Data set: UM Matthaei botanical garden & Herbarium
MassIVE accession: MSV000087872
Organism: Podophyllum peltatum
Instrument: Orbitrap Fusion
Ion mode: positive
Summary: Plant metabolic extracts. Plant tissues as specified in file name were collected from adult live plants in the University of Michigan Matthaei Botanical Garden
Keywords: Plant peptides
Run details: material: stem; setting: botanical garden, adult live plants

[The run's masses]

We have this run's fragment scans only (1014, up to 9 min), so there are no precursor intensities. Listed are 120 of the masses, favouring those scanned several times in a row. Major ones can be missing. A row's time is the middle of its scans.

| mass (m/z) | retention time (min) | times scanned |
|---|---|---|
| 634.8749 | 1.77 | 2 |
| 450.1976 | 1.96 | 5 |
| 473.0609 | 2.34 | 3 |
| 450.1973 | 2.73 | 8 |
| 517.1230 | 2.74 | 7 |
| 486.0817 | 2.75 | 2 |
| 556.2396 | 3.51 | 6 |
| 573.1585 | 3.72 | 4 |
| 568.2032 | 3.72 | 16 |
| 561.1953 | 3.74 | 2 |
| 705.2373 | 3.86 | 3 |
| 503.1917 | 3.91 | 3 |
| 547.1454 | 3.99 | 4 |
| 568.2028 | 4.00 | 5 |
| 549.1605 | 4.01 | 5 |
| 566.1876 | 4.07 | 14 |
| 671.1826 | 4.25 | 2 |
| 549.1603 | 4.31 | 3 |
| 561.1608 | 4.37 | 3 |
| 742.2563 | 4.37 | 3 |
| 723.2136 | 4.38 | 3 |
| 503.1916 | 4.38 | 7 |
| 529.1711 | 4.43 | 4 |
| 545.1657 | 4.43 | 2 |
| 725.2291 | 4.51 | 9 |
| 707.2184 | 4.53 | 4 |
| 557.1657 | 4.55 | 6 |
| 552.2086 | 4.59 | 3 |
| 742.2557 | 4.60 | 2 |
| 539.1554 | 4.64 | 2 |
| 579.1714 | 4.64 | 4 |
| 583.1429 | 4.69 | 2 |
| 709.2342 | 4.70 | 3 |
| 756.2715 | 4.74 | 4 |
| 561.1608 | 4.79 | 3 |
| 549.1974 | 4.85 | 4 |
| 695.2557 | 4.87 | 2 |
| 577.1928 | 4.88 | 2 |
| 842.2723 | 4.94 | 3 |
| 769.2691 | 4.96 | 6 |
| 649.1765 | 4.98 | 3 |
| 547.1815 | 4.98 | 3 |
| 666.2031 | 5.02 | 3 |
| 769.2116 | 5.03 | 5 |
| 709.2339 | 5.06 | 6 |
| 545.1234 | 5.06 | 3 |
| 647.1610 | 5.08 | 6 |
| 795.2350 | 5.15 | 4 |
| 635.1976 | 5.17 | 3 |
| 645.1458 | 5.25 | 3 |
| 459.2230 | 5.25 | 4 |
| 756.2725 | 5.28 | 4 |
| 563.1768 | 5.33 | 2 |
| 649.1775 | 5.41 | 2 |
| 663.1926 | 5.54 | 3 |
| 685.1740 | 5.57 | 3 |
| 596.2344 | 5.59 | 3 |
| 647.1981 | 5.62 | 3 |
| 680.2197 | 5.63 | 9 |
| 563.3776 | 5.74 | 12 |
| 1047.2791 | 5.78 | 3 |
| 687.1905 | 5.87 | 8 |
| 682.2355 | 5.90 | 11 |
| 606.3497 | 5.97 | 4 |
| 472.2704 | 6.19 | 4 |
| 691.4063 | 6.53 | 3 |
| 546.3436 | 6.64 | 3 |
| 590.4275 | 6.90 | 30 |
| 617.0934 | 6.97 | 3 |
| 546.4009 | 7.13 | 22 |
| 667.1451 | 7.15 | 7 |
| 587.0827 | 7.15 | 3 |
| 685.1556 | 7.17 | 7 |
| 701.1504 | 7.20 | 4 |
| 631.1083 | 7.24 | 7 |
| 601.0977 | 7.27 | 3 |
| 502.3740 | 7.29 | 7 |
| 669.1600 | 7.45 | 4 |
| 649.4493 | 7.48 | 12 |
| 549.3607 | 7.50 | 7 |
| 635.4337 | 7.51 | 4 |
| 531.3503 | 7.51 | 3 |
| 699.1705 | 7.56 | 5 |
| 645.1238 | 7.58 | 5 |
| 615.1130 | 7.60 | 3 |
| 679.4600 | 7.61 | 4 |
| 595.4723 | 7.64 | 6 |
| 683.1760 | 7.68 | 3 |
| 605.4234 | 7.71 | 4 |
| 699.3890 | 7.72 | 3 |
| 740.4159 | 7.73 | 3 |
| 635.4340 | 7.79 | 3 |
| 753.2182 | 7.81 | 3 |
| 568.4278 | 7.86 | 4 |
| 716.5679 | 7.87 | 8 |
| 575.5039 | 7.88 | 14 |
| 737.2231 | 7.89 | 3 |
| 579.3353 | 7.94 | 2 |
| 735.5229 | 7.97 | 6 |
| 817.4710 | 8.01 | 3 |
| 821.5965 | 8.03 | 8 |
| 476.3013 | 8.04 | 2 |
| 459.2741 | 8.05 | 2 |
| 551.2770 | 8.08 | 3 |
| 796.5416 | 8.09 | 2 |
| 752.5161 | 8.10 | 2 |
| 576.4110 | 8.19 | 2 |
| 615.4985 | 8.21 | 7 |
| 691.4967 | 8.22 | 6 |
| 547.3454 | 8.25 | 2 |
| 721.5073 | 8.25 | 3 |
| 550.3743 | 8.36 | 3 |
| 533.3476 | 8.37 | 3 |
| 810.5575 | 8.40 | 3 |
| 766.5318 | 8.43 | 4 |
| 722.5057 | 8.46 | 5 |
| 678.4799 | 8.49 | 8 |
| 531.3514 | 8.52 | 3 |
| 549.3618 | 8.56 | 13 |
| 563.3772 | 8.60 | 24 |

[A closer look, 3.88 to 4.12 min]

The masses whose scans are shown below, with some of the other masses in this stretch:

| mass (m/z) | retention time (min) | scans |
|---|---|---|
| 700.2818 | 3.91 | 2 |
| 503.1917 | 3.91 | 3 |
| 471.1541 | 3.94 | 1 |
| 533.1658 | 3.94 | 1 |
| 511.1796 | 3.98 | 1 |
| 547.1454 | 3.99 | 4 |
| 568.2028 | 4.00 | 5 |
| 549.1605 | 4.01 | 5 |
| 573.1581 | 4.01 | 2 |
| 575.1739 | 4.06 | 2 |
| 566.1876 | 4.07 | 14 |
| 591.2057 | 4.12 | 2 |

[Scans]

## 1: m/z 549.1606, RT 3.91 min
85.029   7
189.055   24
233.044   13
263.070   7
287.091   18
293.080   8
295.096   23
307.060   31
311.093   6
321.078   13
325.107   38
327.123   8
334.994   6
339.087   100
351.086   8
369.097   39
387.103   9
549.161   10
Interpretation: Ion C26H29O13+, likely [M+H]+ of C26H28O13; structure open. (p = 0.73).
Assigned peaks:
  549.161 C26H29O13+ precursor
  369.097 C20H17O7+
  351.086 C20H15O6+
  339.087 C19H15O6+
  327.123 C19H19O5+
  325.107 C19H17O5+
  321.078 C19H13O5+
  311.093 C18H15O5+
  307.060 C18H11O5+
  295.096 C18H15O4+
  293.080 C18H13O4+
  287.091 C16H15O5+
  263.070 C17H11O3+
  233.044 C12H9O5+
  189.055 C11H9O3+
  85.029 C4H5O2+

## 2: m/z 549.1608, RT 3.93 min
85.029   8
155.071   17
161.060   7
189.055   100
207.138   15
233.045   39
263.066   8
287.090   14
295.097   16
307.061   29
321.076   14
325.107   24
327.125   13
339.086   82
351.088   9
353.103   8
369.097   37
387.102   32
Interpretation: Ion C26H29O13+, likely [M+H]+ of C26H28O13; structure open. (p = 0.74).
Assigned peaks:
  369.097 C20H17O7+
  353.103 C20H17O6+
  351.088 C20H15O6+
  339.086 C19H15O6+
  327.125 C19H19O5+
  325.107 C19H17O5+
  321.076 C19H13O5+
  307.061 C18H11O5+
  295.097 C18H15O4+
  233.045 C12H9O5+
  207.138 C13H19O2+
  189.055 C11H9O3+
  161.060 C10H9O2+
  155.071 C8H11O3+
  85.029 C4H5O2+

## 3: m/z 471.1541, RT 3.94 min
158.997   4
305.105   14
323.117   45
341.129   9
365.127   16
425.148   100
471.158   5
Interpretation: Precursor loses CH2O2 to 425.148. Ranked ion formulas (unconfirmed): C19H27N4O8S+, score 0.20. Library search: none.

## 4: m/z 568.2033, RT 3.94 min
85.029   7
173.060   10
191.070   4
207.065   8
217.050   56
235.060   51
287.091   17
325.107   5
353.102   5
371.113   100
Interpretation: Ion C26H34NO13+, likely [M+NH4]+ of C26H30O13; structure open. (p = 0.99).
Assigned peaks:
  371.113 C20H19O7+
  325.107 C19H17O5+
  287.091 C16H15O5+
  235.060 C12H11O5+
  217.050 C12H9O4+
  207.065 C11H11O4+
  191.070 C11H11O3+
  173.060 C11H9O2+
  85.029 C4H5O2+

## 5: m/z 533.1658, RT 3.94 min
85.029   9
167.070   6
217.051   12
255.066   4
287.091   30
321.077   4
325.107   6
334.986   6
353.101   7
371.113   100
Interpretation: Ion C26H29O12+, likely [M+H]+ of C26H28O12; structure open. (p = 0.73).
Assigned peaks:
  371.113 C20H19O7+
  353.101 C20H17O6+
  325.107 C19H17O5+
  321.077 C19H13O5+
  287.091 C16H15O5+
  255.066 C15H11O4+
  217.051 C12H9O4+
  167.070 C9H11O3+
  85.029 C4H5O2+

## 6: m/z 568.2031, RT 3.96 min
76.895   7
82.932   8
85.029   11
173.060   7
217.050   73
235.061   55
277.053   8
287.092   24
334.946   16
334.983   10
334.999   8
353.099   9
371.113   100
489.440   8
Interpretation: Ion C26H34NO13+, likely [M+NH4]+ of C26H30O13; structure open. (p = 0.97).
Assigned peaks:
  371.113 C20H19O7+
  287.092 C16H15O5+
  235.061 C12H11O5+
  217.050 C12H9O4+
  173.060 C11H9O2+
  85.029 C4H5O2+

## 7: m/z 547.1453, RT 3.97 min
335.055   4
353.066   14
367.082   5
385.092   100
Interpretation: Ion C26H27O13+, likely [M+H]+ of C26H26O13; structure open. (p = 0.73).
Assigned peaks:
  385.092 C20H17O8+
  367.082 C20H15O7+
  353.066 C19H13O7+
  335.055 C19H11O6+

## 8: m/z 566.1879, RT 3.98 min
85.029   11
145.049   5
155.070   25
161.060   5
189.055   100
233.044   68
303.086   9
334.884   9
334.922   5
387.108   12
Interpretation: Appears at about the same time as scan 1, and the two masses fit one molecule, C26H28O13, as [M+H]+ there and [M+NH4]+ here. The ion is then C26H32NO13+.
Assigned peaks:
  387.108 C20H19O8+
  303.086 C16H15O6+
  233.044 C12H9O5+
  189.055 C11H9O3+
  161.060 C10H9O2+
  155.070 C8H11O3+
  145.049 C6H9O4+
  85.029 C4H5O2+

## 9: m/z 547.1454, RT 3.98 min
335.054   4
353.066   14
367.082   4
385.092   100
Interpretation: Ion C26H27O13+, likely [M+H]+ of C26H26O13; structure open. (p = 0.73).
Assigned peaks:
  385.092 C20H17O8+
  367.082 C20H15O7+
  353.066 C19H13O7+
  335.054 C19H11O6+

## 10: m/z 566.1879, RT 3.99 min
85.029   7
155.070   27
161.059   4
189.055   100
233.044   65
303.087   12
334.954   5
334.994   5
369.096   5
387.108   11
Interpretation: Elutes with scan 1, and the two masses fit one molecule, C26H28O13, as [M+H]+ there and [M+NH4]+ here. That would make the ion C26H32NO13+.
Assigned peaks:
  387.108 C20H19O8+
  369.096 C20H17O7+
  303.087 C16H15O6+
  233.044 C12H9O5+
  189.055 C11H9O3+
  161.059 C10H9O2+
  155.070 C8H11O3+
  85.029 C4H5O2+

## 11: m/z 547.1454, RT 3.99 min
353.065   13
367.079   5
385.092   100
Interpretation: Ion C26H27O13+, likely [M+H]+ of C26H26O13; structure open. (p = 0.73).
Assigned peaks:
  385.092 C20H17O8+
  353.065 C19H13O7+

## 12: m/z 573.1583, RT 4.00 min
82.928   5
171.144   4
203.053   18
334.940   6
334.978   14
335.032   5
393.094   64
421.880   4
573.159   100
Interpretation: Appears at about the same time as scan 4, and the two masses fit one molecule, C26H30O13, as [M+NH4]+ there and [M+Na]+ here. So this ion is probably C26H30NaO13+.
Assigned peaks:
  573.159 C26H30NaO13+ precursor
  393.094 C20H18NaO7+
  203.053 C6H12NaO6+

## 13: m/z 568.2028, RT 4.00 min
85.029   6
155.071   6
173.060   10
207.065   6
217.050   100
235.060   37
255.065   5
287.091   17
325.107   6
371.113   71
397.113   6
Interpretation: Ion C26H34NO13+, likely [M+NH4]+ of C26H30O13; structure open. (p = 0.99).
Assigned peaks:
  397.113 C18H21O10+
  371.113 C20H19O7+
  325.107 C19H17O5+
  287.091 C16H15O5+
  255.065 C15H11O4+
  235.060 C12H11O5+
  217.050 C12H9O4+
  207.065 C11H11O4+
  173.060 C11H9O2+
  155.071 C8H11O3+
  85.029 C4H5O2+

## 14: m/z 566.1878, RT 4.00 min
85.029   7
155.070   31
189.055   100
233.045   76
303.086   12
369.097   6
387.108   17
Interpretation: Comes out with scan 1, and together they fit one molecule, C26H28O13, as [M+H]+ there and [M+NH4]+ here. That would make the ion C26H32NO13+.
Assigned peaks:
  387.108 C20H19O8+
  369.097 C20H17O7+
  303.086 C16H15O6+
  233.045 C12H9O5+
  189.055 C11H9O3+
  155.070 C8H11O3+
  85.029 C4H5O2+

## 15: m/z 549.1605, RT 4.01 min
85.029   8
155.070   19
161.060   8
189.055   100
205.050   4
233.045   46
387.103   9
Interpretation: Ion C26H29O13+, likely [M+H]+ of C26H28O13; structure open. (p = 0.91).
Assigned peaks:
  233.045 C12H9O5+
  205.050 C11H9O4+
  189.055 C11H9O3+
  161.060 C10H9O2+
  155.070 C8H11O3+
  85.029 C4H5O2+

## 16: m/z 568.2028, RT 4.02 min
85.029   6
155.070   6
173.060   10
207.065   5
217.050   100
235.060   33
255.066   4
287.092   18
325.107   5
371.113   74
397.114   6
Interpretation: Ion C26H34NO13+, likely [M+NH4]+ of C26H30O13; structure open. (p = 0.99).
Assigned peaks:
  397.114 C18H21O10+
  371.113 C20H19O7+
  325.107 C19H17O5+
  287.092 C16H15O5+
  255.066 C15H11O4+
  235.060 C12H11O5+
  217.050 C12H9O4+
  207.065 C11H11O4+
  173.060 C11H9O2+
  155.070 C8H11O3+
  85.029 C4H5O2+

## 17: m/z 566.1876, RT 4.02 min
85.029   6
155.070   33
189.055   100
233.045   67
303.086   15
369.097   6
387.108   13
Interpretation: Elutes with scan 1, and the two masses fit one molecule, C26H28O13, as [M+H]+ there and [M+NH4]+ here. That would make the ion C26H32NO13+.
Assigned peaks:
  387.108 C20H19O8+
  369.097 C20H17O7+
  303.086 C16H15O6+
  233.045 C12H9O5+
  189.055 C11H9O3+
  155.070 C8H11O3+
  85.029 C4H5O2+

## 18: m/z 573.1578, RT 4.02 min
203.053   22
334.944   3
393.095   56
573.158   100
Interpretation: Elutes with scan 4, and together they fit one molecule, C26H30O13, as [M+NH4]+ there and [M+Na]+ here. That would make the ion C26H30NaO13+.
Assigned peaks:
  573.158 C26H30NaO13+ precursor
  393.095 C20H18NaO7+
  203.053 C6H12NaO6+

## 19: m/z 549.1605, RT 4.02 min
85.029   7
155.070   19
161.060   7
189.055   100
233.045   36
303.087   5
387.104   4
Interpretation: Ion C26H29O13+, likely [M+H]+ of C26H28O13; structure open. (p = 0.91).
Assigned peaks:
  303.087 C16H15O6+
  233.045 C12H9O5+
  189.055 C11H9O3+
  161.060 C10H9O2+
  155.070 C8H11O3+
  85.029 C4H5O2+

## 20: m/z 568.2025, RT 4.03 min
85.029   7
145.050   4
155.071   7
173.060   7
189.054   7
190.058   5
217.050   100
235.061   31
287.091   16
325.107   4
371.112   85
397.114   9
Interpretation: Ion C26H34NO13+, likely [M+NH4]+ of C26H30O13; structure open. (p = 0.98).
Assigned peaks:
  397.114 C18H21O10+
  371.112 C20H19O7+
  325.107 C19H17O5+
  287.091 C16H15O5+
  235.061 C12H11O5+
  217.050 C12H9O4+
  189.054 C11H9O3+
  173.060 C11H9O2+
  155.071 C8H11O3+
  145.050 C6H9O4+
  85.029 C4H5O2+

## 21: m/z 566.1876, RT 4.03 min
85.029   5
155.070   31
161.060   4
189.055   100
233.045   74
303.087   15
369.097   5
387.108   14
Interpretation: Appears at about the same time as scan 1, and the two masses fit one molecule, C26H28O13, as [M+H]+ there and [M+NH4]+ here. So this ion is probably C26H32NO13+.
Assigned peaks:
  387.108 C20H19O8+
  369.097 C20H17O7+
  303.087 C16H15O6+
  233.045 C12H9O5+
  189.055 C11H9O3+
  161.060 C10H9O2+
  155.070 C8H11O3+
  85.029 C4H5O2+

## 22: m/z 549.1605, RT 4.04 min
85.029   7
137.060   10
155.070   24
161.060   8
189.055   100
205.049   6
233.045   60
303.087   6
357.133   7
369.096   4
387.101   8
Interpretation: Ion C26H29O13+, likely [M+H]+ of C26H28O13; structure open. (p = 0.91).
Assigned peaks:
  369.096 C20H17O7+
  357.133 C20H21O6+
  303.087 C16H15O6+
  233.045 C12H9O5+
  205.049 C11H9O4+
  189.055 C11H9O3+
  161.060 C10H9O2+
  155.070 C8H11O3+
  137.060 C8H9O2+
  85.029 C4H5O2+

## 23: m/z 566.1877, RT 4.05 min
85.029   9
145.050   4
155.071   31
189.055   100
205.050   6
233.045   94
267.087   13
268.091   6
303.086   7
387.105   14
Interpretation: Elutes with scan 1, and the two masses fit one molecule, C26H28O13, as [M+H]+ there and [M+NH4]+ here. The ion is then C26H32NO13+.
Assigned peaks:
  303.086 C16H15O6+
  267.087 C13H15O6+
  233.045 C12H9O5+
  205.050 C11H9O4+
  189.055 C11H9O3+
  155.071 C8H11O3+
  145.050 C6H9O4+
  85.029 C4H5O2+

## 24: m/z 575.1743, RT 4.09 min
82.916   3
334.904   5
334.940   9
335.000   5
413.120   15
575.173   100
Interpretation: Tentative composition C26H32NaO13+. (p = 0.89).
Assigned peaks:
  575.173 C26H32NaO13+ precursor
  413.120 C20H22NaO8+
  335.000 C12H8NaO10+

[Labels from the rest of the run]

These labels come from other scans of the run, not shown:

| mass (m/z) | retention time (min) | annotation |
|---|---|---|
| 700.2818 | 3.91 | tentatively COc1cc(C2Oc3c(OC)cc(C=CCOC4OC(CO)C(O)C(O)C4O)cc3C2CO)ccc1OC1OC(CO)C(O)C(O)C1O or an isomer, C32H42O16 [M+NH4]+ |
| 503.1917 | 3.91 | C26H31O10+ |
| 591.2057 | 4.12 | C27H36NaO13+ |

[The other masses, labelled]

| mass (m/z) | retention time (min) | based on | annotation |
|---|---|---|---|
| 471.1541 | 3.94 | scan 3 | not assigned |
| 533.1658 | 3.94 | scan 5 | probably C26H28O12 [M+H]+ |
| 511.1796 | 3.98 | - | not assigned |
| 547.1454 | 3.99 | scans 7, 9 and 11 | probably C26H26O13 [M+H]+ |
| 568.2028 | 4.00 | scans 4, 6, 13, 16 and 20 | probably C26H30O13 [M+NH4]+ |
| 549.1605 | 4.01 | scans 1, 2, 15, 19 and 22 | probably C26H28O13 [M+H]+ |
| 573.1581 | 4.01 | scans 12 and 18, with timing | probably [M+Na]+ of the molecule that gives 568.2028 (C26H30O13) |
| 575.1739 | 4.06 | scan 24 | tentatively C26H32NaO13+ |
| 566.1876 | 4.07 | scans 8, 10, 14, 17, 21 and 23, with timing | probably [M+NH4]+ of the molecule that gives 549.1605 (C26H28O13) |

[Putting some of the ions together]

- At 4.00 min, 2 masses probably come from one molecule, C26H30O13: 568.2028 [M+NH4]+ and 573.1581 [M+Na]+.
- At 4.01 min, 2 masses probably come from one molecule, C26H28O13: 549.1605 [M+H]+ and 566.1876 [M+NH4]+.